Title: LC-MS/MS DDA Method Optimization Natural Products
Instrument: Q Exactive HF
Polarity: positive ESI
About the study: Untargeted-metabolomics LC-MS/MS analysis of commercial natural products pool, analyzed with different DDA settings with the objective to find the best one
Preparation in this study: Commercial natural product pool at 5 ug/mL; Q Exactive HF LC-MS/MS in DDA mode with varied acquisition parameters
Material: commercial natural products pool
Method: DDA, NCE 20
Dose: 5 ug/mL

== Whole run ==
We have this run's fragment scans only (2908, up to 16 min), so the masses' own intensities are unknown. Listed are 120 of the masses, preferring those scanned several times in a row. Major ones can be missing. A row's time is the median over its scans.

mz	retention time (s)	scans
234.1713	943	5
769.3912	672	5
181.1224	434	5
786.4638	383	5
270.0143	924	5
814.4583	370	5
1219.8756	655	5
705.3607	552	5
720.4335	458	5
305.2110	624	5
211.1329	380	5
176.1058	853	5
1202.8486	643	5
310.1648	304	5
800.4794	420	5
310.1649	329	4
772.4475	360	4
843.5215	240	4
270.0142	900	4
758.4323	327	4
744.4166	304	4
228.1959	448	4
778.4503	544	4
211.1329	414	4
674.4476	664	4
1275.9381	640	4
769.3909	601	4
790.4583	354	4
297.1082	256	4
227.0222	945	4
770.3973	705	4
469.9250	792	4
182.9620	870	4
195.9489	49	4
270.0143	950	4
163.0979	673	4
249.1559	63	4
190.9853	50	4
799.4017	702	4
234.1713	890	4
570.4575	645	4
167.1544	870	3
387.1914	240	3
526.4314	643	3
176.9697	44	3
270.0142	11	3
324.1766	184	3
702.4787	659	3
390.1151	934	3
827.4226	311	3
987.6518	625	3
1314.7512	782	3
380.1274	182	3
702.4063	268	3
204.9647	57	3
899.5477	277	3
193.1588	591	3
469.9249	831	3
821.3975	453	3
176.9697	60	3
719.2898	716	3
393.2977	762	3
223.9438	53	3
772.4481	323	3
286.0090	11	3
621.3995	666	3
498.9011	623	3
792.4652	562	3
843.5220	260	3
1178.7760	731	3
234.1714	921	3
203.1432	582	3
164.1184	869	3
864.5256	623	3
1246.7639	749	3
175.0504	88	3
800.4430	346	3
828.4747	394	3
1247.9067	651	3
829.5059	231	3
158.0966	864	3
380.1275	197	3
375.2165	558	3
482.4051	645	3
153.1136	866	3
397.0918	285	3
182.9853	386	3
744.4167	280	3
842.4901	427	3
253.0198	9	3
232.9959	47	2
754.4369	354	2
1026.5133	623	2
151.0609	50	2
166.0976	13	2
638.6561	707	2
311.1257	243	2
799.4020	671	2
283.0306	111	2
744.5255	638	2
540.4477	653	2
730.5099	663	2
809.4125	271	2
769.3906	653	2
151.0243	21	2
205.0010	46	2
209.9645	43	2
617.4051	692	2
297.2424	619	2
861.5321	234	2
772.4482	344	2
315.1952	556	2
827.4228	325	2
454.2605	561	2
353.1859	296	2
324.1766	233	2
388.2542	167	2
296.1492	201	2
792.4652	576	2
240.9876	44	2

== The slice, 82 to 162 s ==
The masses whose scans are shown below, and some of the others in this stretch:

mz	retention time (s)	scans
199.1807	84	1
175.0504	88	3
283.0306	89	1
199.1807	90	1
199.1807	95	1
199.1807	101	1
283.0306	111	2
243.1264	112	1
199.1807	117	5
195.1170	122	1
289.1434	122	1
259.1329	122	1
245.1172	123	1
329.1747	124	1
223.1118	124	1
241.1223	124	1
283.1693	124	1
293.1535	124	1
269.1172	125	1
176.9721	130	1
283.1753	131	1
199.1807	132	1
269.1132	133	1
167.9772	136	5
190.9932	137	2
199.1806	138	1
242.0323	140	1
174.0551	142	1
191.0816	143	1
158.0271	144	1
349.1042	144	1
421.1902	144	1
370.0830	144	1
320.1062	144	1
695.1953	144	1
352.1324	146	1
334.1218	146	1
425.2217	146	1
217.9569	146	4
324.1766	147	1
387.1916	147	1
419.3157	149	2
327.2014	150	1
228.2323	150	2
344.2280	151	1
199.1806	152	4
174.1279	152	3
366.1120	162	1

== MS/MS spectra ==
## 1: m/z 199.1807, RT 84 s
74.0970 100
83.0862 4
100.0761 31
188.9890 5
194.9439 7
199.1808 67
Ion C11H23N2O+, likely [M+H]+ of C11H22N2O; structure open. (p = 0.93).
Ranked candidates for C11H22N2O [M+H]+: 0.20 3-cyclohexyl-1,1-diethylurea, CCN(CC)C(=O)NC1CCCCC1; 0.80 none of these
Assigned peaks: 199.1808 precursor; 100.0761 C5H10NO+ loss of C6H13N; 74.0970 C4H12N+

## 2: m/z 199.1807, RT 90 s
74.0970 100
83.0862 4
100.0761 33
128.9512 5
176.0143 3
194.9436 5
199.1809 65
Ion C11H23N2O+, likely [M+H]+ of C11H22N2O; structure open. (p = 0.97).
Ranked candidates for C11H22N2O [M+H]+: 0.15 3-cyclohexyl-1,1-diethylurea, CCN(CC)C(=O)NC1CCCCC1; 0.85 none of these
Assigned peaks: 199.1809 precursor; 100.0761 C5H10NO+ loss of C6H13N; 74.0970 C4H12N+

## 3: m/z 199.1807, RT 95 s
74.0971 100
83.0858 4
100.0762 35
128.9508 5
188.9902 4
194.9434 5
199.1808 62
Ion C11H23N2O+, likely [M+H]+ of C11H22N2O; structure open. (p = 0.95).
Ranked candidates for C11H22N2O [M+H]+: 0.20 3-cyclohexyl-1,1-diethylurea, CCN(CC)C(=O)NC1CCCCC1; 0.80 none of these
Assigned peaks: 199.1808 precursor; 100.0762 C5H10NO+ loss of C6H13N; 74.0971 C4H12N+

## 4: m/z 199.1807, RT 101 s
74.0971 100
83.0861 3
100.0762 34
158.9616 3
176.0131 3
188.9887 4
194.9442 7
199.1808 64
Ion C11H23N2O+, likely [M+H]+ of C11H22N2O; structure open. (p = 0.93).
Ranked candidates for C11H22N2O [M+H]+: 0.20 3-cyclohexyl-1,1-diethylurea, CCN(CC)C(=O)NC1CCCCC1; 0.80 none of these
Assigned peaks: 199.1808 precursor; 100.0762 C5H10NO+ loss of C6H13N; 74.0971 C4H12N+

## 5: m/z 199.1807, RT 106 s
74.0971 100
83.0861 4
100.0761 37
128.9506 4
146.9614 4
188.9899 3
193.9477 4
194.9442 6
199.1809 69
Ion C11H23N2O+, likely [M+H]+ of C11H22N2O; structure open. (p = 0.93).
Ranked candidates for C11H22N2O [M+H]+: 0.20 3-cyclohexyl-1,1-diethylurea, CCN(CC)C(=O)NC1CCCCC1; 0.80 none of these
Assigned peaks: 199.1809 precursor; 100.0761 C5H10NO+ loss of C6H13N; 83.0861 C6H11+; 74.0971 C4H12N+

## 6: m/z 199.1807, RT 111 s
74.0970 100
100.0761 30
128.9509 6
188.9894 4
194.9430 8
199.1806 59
Ion C11H23N2O+, likely [M+H]+ of C11H22N2O; structure open. (p = 0.94).
Ranked candidates for C11H22N2O [M+H]+: 0.20 3-cyclohexyl-1,1-diethylurea, CCN(CC)C(=O)NC1CCCCC1; 0.80 none of these
Assigned peaks: 199.1806 precursor; 100.0761 C5H10NO+ loss of C6H13N; 74.0970 C4H12N+

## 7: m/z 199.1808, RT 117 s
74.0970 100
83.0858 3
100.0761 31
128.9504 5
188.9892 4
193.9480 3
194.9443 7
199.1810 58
Ion C11H23N2O+, likely [M+H]+ of C11H22N2O; structure open. (p = 0.93). Class: Organic carbonic acids and derivatives.
Ranked candidates for C11H22N2O [M+H]+: 0.20 3-cyclohexyl-1,1-diethylurea, CCN(CC)C(=O)NC1CCCCC1; 0.80 none of these
Assigned peaks: 199.1810 precursor; 100.0761 C5H10NO+ loss of C6H13N; 74.0970 C4H12N+

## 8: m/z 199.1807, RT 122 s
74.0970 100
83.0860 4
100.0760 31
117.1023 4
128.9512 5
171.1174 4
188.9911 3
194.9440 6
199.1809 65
Ion C11H23N2O+, likely [M+H]+ of C11H22N2O; structure open. (p = 0.94).
Ranked candidates for C11H22N2O [M+H]+: 0.20 3-cyclohexyl-1,1-diethylurea, CCN(CC)C(=O)NC1CCCCC1; 0.80 none of these
Assigned peaks: 199.1809 precursor; 100.0760 C5H10NO+ loss of C6H13N; 74.0970 C4H12N+

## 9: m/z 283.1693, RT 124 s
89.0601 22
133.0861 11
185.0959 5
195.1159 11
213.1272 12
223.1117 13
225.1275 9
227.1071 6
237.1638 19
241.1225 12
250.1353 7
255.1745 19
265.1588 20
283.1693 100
Ion formula C19H23O2+; adduct and structure open. (p = 1.00).
Assigned peaks: 283.1693 precursor; 265.1588 C19H21O+ loss of H2O; 255.1745 C18H23O+ loss of CO; 250.1353 C18H18O+•; 241.1225 C16H17O2+ loss of C3H6; 237.1638 C18H21+ loss of CH2O2; 227.1071 C15H15O2+ loss of C4H8; 225.1275 C16H17O+ loss of C3H6O; 223.1117 C16H15O+ loss of C3H8O; 213.1272 C15H17O+ loss of C4H6O; 185.0959 C13H13O+ loss of C6H10O

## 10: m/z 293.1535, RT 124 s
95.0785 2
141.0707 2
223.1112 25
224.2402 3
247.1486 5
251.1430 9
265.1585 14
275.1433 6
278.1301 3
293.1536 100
Ion formula C20H21O2+; adduct and structure open. (p = 0.98).
Ranked candidates: 0.32 2,8-dimethyl-2,3,4,8,9,10-hexahydrochrysene-1,7-dione, CC1CCc2c(ccc3c4c(ccc23)C(=O)C(C)CC4)C1=O as [M+H]+; 0.10 CC(C)=C1C=Cc2c(C)ccc3c2C1(O)C(O)=C(C(C)C)C3=O as [M+H-H2O]+; 0.58 none of these
Assigned peaks: 293.1536 precursor; 278.1301 C19H18O2+•; 275.1433 C20H19O+ loss of H2O; 265.1585 C19H21O+ loss of CO; 251.1430 C18H19O+ loss of C2H2O; 247.1486 C19H19+ loss of CH2O2; 223.1112 C16H15O+ loss of C4H6O; 141.0707 C11H9+

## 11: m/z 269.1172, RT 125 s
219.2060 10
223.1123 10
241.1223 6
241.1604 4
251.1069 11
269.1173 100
Ion formula C17H17O3+; adduct and structure open. (p = 0.99).
Assigned peaks: 269.1173 precursor; 251.1069 C17H15O2+ loss of H2O; 241.1223 C16H17O2+ loss of CO; 223.1123 C16H15O+ loss of CH2O2

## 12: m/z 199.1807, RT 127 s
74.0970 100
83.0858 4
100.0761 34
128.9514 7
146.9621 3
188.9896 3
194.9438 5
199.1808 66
Ion C11H23N2O+, likely [M+H]+ of C11H22N2O; structure open. (p = 0.97).
Ranked candidates for C11H22N2O [M+H]+: 0.15 3-cyclohexyl-1,1-diethylurea, CCN(CC)C(=O)NC1CCCCC1; 0.85 none of these
Assigned peaks: 199.1808 precursor; 100.0761 C5H10NO+ loss of C6H13N; 83.0858 C6H11+; 74.0970 C4H12N+

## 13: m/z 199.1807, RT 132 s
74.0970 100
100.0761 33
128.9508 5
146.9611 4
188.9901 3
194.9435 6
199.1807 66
Ion C11H23N2O+, likely [M+H]+ of C11H22N2O; structure open. (p = 0.97). Class: Organic carbonic acids and derivatives.
Ranked candidates for C11H22N2O [M+H]+: 0.15 3-cyclohexyl-1,1-diethylurea, CCN(CC)C(=O)NC1CCCCC1; 0.85 none of these
Assigned peaks: 199.1807 precursor; 100.0761 C5H10NO+ loss of C6H13N; 74.0970 C4H12N+

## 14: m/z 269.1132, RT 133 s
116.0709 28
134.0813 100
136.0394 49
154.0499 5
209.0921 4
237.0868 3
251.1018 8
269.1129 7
Ion C12H17N2O5+, likely [M+H]+ of C12H16N2O5; structure open. (p = 0.98).
Ranked candidates for C12H16N2O5 [M+H]+: 0.20 COC(=O)C(NC(=O)c1cccc(N)c1O)C(C)O (in silico); 0.80 none of these
Assigned peaks: 269.1129 precursor; 209.0921 C10H13N2O3+ loss of C2H4O2; 154.0499 C7H8NO3+; 136.0394 C7H6NO2+; 134.0813 C5H12NO3+; 116.0709 C5H10NO2+

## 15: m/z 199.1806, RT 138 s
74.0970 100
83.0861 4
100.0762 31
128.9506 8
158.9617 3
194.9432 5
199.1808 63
Ion C11H23N2O+, likely [M+H]+ of C11H22N2O; structure open. (p = 0.98).
Ranked candidates for C11H22N2O [M+H]+: 0.15 3-cyclohexyl-1,1-diethylurea, CCN(CC)C(=O)NC1CCCCC1; 0.85 none of these
Assigned peaks: 199.1808 precursor; 100.0762 C5H10NO+ loss of C6H13N; 74.0970 C4H12N+

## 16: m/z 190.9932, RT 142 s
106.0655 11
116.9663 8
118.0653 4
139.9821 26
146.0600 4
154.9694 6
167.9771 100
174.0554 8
Likely inorganic or metal-containing ion. This scan alone may not settle the call. (p = 0.78)

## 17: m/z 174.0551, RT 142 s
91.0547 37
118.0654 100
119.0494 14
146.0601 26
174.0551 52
Ion formula C10H8NO2+; adduct and structure open. (p = 1.00).
Assigned peaks: 174.0551 precursor; 146.0601 C9H8NO+ loss of CO; 119.0494 C8H7O+ loss of C2HNO; 118.0654 C8H8N+ loss of C2O2; 91.0547 C7H7+ loss of C3HNO2

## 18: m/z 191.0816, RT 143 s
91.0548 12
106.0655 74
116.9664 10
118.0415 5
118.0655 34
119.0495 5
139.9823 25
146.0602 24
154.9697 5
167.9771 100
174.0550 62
Ion formula C10H11N2O2+; adduct and structure open. (p = 1.00).
Ranked candidates: 0.13 3-phenylpiperazine-2,5-dione, O=C1CNC(=O)C(c2ccccc2)N1 as [M+H]+; 0.04 2-[[(2S)-2-amino-2-phenylacetyl]amino]acetic acid, NC(C(=O)NCC(=O)O)c1ccccc1 as [M+H-H2O]+; 0.83 none of these
Assigned peaks: 174.0550 C10H8NO2+ loss of NH3; 146.0602 C9H8NO+ loss of CH3NO; 119.0495 C8H7O+ loss of C2H4N2O; 118.0655 C8H8N+ loss of C2H3NO2; 106.0655 C7H8N+ loss of C3H3NO2; 91.0548 C7H7+

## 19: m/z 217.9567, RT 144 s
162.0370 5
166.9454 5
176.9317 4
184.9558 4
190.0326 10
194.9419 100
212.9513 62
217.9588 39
Likely inorganic or metal-containing ion. (p = 0.80)

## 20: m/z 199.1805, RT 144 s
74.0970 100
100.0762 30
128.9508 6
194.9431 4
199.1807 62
Ion C11H23N2O+, likely [M+H]+ of C11H22N2O; structure open. (p = 0.96).
Ranked candidates for C11H22N2O [M+H]+: 0.45 3-cyclohexyl-1,1-diethylurea, CCN(CC)C(=O)NC1CCCCC1; 0.55 none of these
Assigned peaks: 199.1807 precursor; 100.0762 C5H10NO+ loss of C6H13N; 74.0970 C4H12N+

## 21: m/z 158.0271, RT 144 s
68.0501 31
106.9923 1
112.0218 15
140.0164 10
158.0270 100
Ion C6H8NO2S+, likely [M+H]+ of C6H7NO2S; structure open. (p = 0.86).
Assigned peaks: 158.0270 precursor; 140.0164 C6H6NOS+ loss of H2O; 112.0218 C5H6NS+ loss of CH2O2; 68.0501 C4H6N+ loss of C2H2O2S

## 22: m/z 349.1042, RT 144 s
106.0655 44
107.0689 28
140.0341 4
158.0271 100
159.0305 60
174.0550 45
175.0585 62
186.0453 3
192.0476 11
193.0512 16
Tentative composition C16H18N3O4S+. (p = 0.86) Class: Lactams. What was isolated is the M+1 isotope of that ion.

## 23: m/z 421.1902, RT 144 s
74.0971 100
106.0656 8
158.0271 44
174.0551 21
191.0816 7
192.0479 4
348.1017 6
Tentative composition C20H29N4O4S+. (p = 0.51).
Assigned peaks: 348.1017 C16H18N3O4S+ loss of C4H11N; 191.0816 C10H11N2O2+; 174.0551 C10H8NO2+; 158.0271 C6H8NO2S+; 106.0656 C7H8N+; 74.0971 C4H12N+

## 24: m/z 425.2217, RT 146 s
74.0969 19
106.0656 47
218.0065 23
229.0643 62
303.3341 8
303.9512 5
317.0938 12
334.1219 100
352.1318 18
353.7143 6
Low-mass fragments fit 106.0656 C7H8N+, 74.0969 C4H12N+.

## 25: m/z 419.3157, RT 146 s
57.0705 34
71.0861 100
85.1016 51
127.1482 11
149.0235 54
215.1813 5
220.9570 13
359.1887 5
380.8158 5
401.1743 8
Ion C26H43O4+, likely [M+H]+ of C26H42O4; structure open. (p = 0.95).
Assigned peaks: 149.0235 C8H5O3+; 127.1482 C9H19+; 85.1016 C6H13+; 71.0861 C5H11+; 57.0705 C4H9+

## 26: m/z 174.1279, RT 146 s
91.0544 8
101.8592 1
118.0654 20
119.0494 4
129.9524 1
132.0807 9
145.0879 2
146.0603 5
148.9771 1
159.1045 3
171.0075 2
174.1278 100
Likely 2,2,4-Trimethyl-1,2-dihydroquinoline, CC1=CC(C)(C)Nc2ccccc21 (C12H15N, [M+H]+). (p = 0.74).
Ranked candidates for C12H15N [M+H]+: 0.74 2,2,4-Trimethyl-1,2-dihydroquinoline, CC1=CC(C)(C)Nc2ccccc21; 0.26 none of these
Assigned peaks: 174.1278 precursor; 159.1045 C11H13N+•; 132.0807 C9H10N+ loss of C3H6; 118.0654 C8H8N+ loss of C4H8; 91.0544 C7H7+ loss of C5H9N

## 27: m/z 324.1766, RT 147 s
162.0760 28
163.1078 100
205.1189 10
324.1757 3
Ion C12H26N3O7+, likely [M+H]+ of C12H25N3O7; structure open. (p = 0.95).
Ranked candidates for C12H25N3O7 [M+H]+: 0.21 4-O-(6-Amino-6-deoxy-glucopyranosyl)-2-deoxy-streptamine, NCC1OC(OC2C(N)CC(N)C(O)C2O)C(O)C(O)C1O; 0.19 Paromamine, NC1CC(N)C(OC2OC(CO)C(O)C(O)C2N)C(O)C1O; 0.18 Tobramycin, fragment AB or degraded, NC1CC(N)C(OC2OC(CO)C(O)C(N)C2O)C(O)C1O; 0.42 none of these
Assigned peaks: 324.1757 precursor; 205.1189 C8H17N2O4+; 163.1078 C6H15N2O3+; 162.0760 C6H12NO4+

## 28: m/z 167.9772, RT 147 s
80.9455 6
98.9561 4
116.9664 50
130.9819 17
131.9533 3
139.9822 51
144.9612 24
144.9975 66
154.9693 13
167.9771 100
Likely inorganic or metal-containing ion. (p = 0.80)

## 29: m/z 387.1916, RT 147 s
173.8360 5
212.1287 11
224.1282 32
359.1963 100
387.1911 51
Ion C21H27N2O5+, likely [M+H]+ of C21H26N2O5; structure open. (p = 0.82).
Ranked candidates for C21H26N2O5 [M+H]+: 0.13 CCC12CCCN3CCC(=O)c4ccccc4N(C(=O)C31)C(O)(C(=O)OC)C2; 0.87 none of these
Assigned peaks: 387.1911 precursor; 359.1963 C20H27N2O4+ loss of CO; 224.1282 C12H18NO3+; 212.1287 C11H18NO3+

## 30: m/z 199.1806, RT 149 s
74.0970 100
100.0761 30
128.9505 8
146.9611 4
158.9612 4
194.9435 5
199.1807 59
Ion C11H23N2O+, likely [M+H]+ of C11H22N2O; structure open. (p = 0.98).
Ranked candidates for C11H22N2O [M+H]+: 0.15 3-cyclohexyl-1,1-diethylurea, CCN(CC)C(=O)NC1CCCCC1; 0.85 none of these
Assigned peaks: 199.1807 precursor; 100.0761 C5H10NO+ loss of C6H13N; 74.0970 C4H12N+

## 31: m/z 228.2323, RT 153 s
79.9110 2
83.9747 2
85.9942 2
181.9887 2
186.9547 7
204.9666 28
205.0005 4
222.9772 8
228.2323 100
Tentative composition C14H30NO+.

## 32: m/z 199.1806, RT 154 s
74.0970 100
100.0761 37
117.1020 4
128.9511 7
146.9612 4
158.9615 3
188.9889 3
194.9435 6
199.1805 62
Ion C11H23N2O+, likely [M+H]+ of C11H22N2O; structure open. (p = 0.97).
Ranked candidates for C11H22N2O [M+H]+: 0.15 3-cyclohexyl-1,1-diethylurea, CCN(CC)C(=O)NC1CCCCC1; 0.85 none of these
Assigned peaks: 199.1805 precursor; 100.0761 C5H10NO+ loss of C6H13N; 74.0970 C4H12N+

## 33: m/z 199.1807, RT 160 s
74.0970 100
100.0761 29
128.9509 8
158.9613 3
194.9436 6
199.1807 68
Ion C11H23N2O+, likely [M+H]+ of C11H22N2O; structure open. (p = 0.97).
Ranked candidates for C11H22N2O [M+H]+: 0.15 3-cyclohexyl-1,1-diethylurea, CCN(CC)C(=O)NC1CCCCC1; 0.85 none of these
Assigned peaks: 199.1807 precursor; 100.0761 C5H10NO+ loss of C6H13N; 74.0970 C4H12N+

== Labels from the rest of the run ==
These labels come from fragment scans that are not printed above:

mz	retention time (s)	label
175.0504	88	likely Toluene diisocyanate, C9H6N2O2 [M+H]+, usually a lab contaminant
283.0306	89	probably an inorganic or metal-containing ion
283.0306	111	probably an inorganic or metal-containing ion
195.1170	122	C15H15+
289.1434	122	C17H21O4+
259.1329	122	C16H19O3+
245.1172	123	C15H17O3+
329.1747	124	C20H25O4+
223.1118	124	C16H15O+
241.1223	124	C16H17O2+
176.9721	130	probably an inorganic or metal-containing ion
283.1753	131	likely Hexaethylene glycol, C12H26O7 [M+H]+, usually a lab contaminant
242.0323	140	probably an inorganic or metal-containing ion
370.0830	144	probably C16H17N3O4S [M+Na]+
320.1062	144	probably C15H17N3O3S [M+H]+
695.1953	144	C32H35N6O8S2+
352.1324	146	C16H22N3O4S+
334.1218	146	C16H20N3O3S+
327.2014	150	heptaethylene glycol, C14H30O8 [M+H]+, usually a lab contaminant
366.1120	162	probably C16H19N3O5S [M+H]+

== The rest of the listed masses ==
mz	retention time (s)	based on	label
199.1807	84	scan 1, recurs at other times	probably C11H22N2O [M+H]+ (perhaps background, or a peak's tail)
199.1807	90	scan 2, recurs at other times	probably C11H22N2O [M+H]+ (perhaps background, or a peak's tail)
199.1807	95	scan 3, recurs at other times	probably C11H22N2O [M+H]+ (perhaps background, or a peak's tail)
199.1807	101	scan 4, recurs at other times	probably C11H22N2O [M+H]+ (perhaps background, or a peak's tail)
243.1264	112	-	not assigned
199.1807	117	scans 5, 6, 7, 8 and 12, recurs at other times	probably C11H22N2O [M+H]+ (perhaps background, or a peak's tail)
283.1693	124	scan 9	C19H23O2+
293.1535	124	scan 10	C20H21O2+
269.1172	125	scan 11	C17H17O3+
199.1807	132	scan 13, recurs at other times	probably C11H22N2O [M+H]+ (perhaps background, or a peak's tail)
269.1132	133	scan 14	probably C12H16N2O5 [M+H]+
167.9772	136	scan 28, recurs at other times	probably an inorganic or metal-containing ion (perhaps background, or a peak's tail)
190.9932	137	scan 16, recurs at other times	probably an inorganic or metal-containing ion (perhaps background, or a peak's tail)
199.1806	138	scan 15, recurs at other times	probably C11H22N2O [M+H]+ (perhaps background, or a peak's tail)
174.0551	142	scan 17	C10H8NO2+
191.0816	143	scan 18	C10H11N2O2+
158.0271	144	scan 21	probably C6H7NO2S [M+H]+
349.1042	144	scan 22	perhaps an isotope peak of C16H18N3O4S+
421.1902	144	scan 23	tentatively C20H29N4O4S+
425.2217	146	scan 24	not assigned
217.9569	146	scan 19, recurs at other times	probably an inorganic or metal-containing ion (perhaps background, or a peak's tail)
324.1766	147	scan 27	probably C12H25N3O7 [M+H]+
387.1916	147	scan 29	probably C21H26N2O5 [M+H]+
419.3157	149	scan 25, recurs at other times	probably C26H42O4 [M+H]+ (perhaps background, or a peak's tail)
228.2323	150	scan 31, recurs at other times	tentatively C14H30NO+ (perhaps background, or a peak's tail)
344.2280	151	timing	probably [M+NH4]+ of the molecule that gives 327.2014 (heptaethylene glycol), usually a lab contaminant
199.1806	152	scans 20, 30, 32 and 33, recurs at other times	probably C11H22N2O [M+H]+ (perhaps background, or a peak's tail)
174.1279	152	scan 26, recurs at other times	likely 2,2,4-Trimethyl-1,2-dihydroquinoline, C12H15N [M+H]+, usually a lab contaminant (perhaps background, or a peak's tail)

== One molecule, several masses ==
- At 150 s, 2 masses probably come from one molecule, heptaethylene glycol (C14H30O8), usually a lab contaminant: 327.2014 [M+H]+ and 344.2280 [M+NH4]+.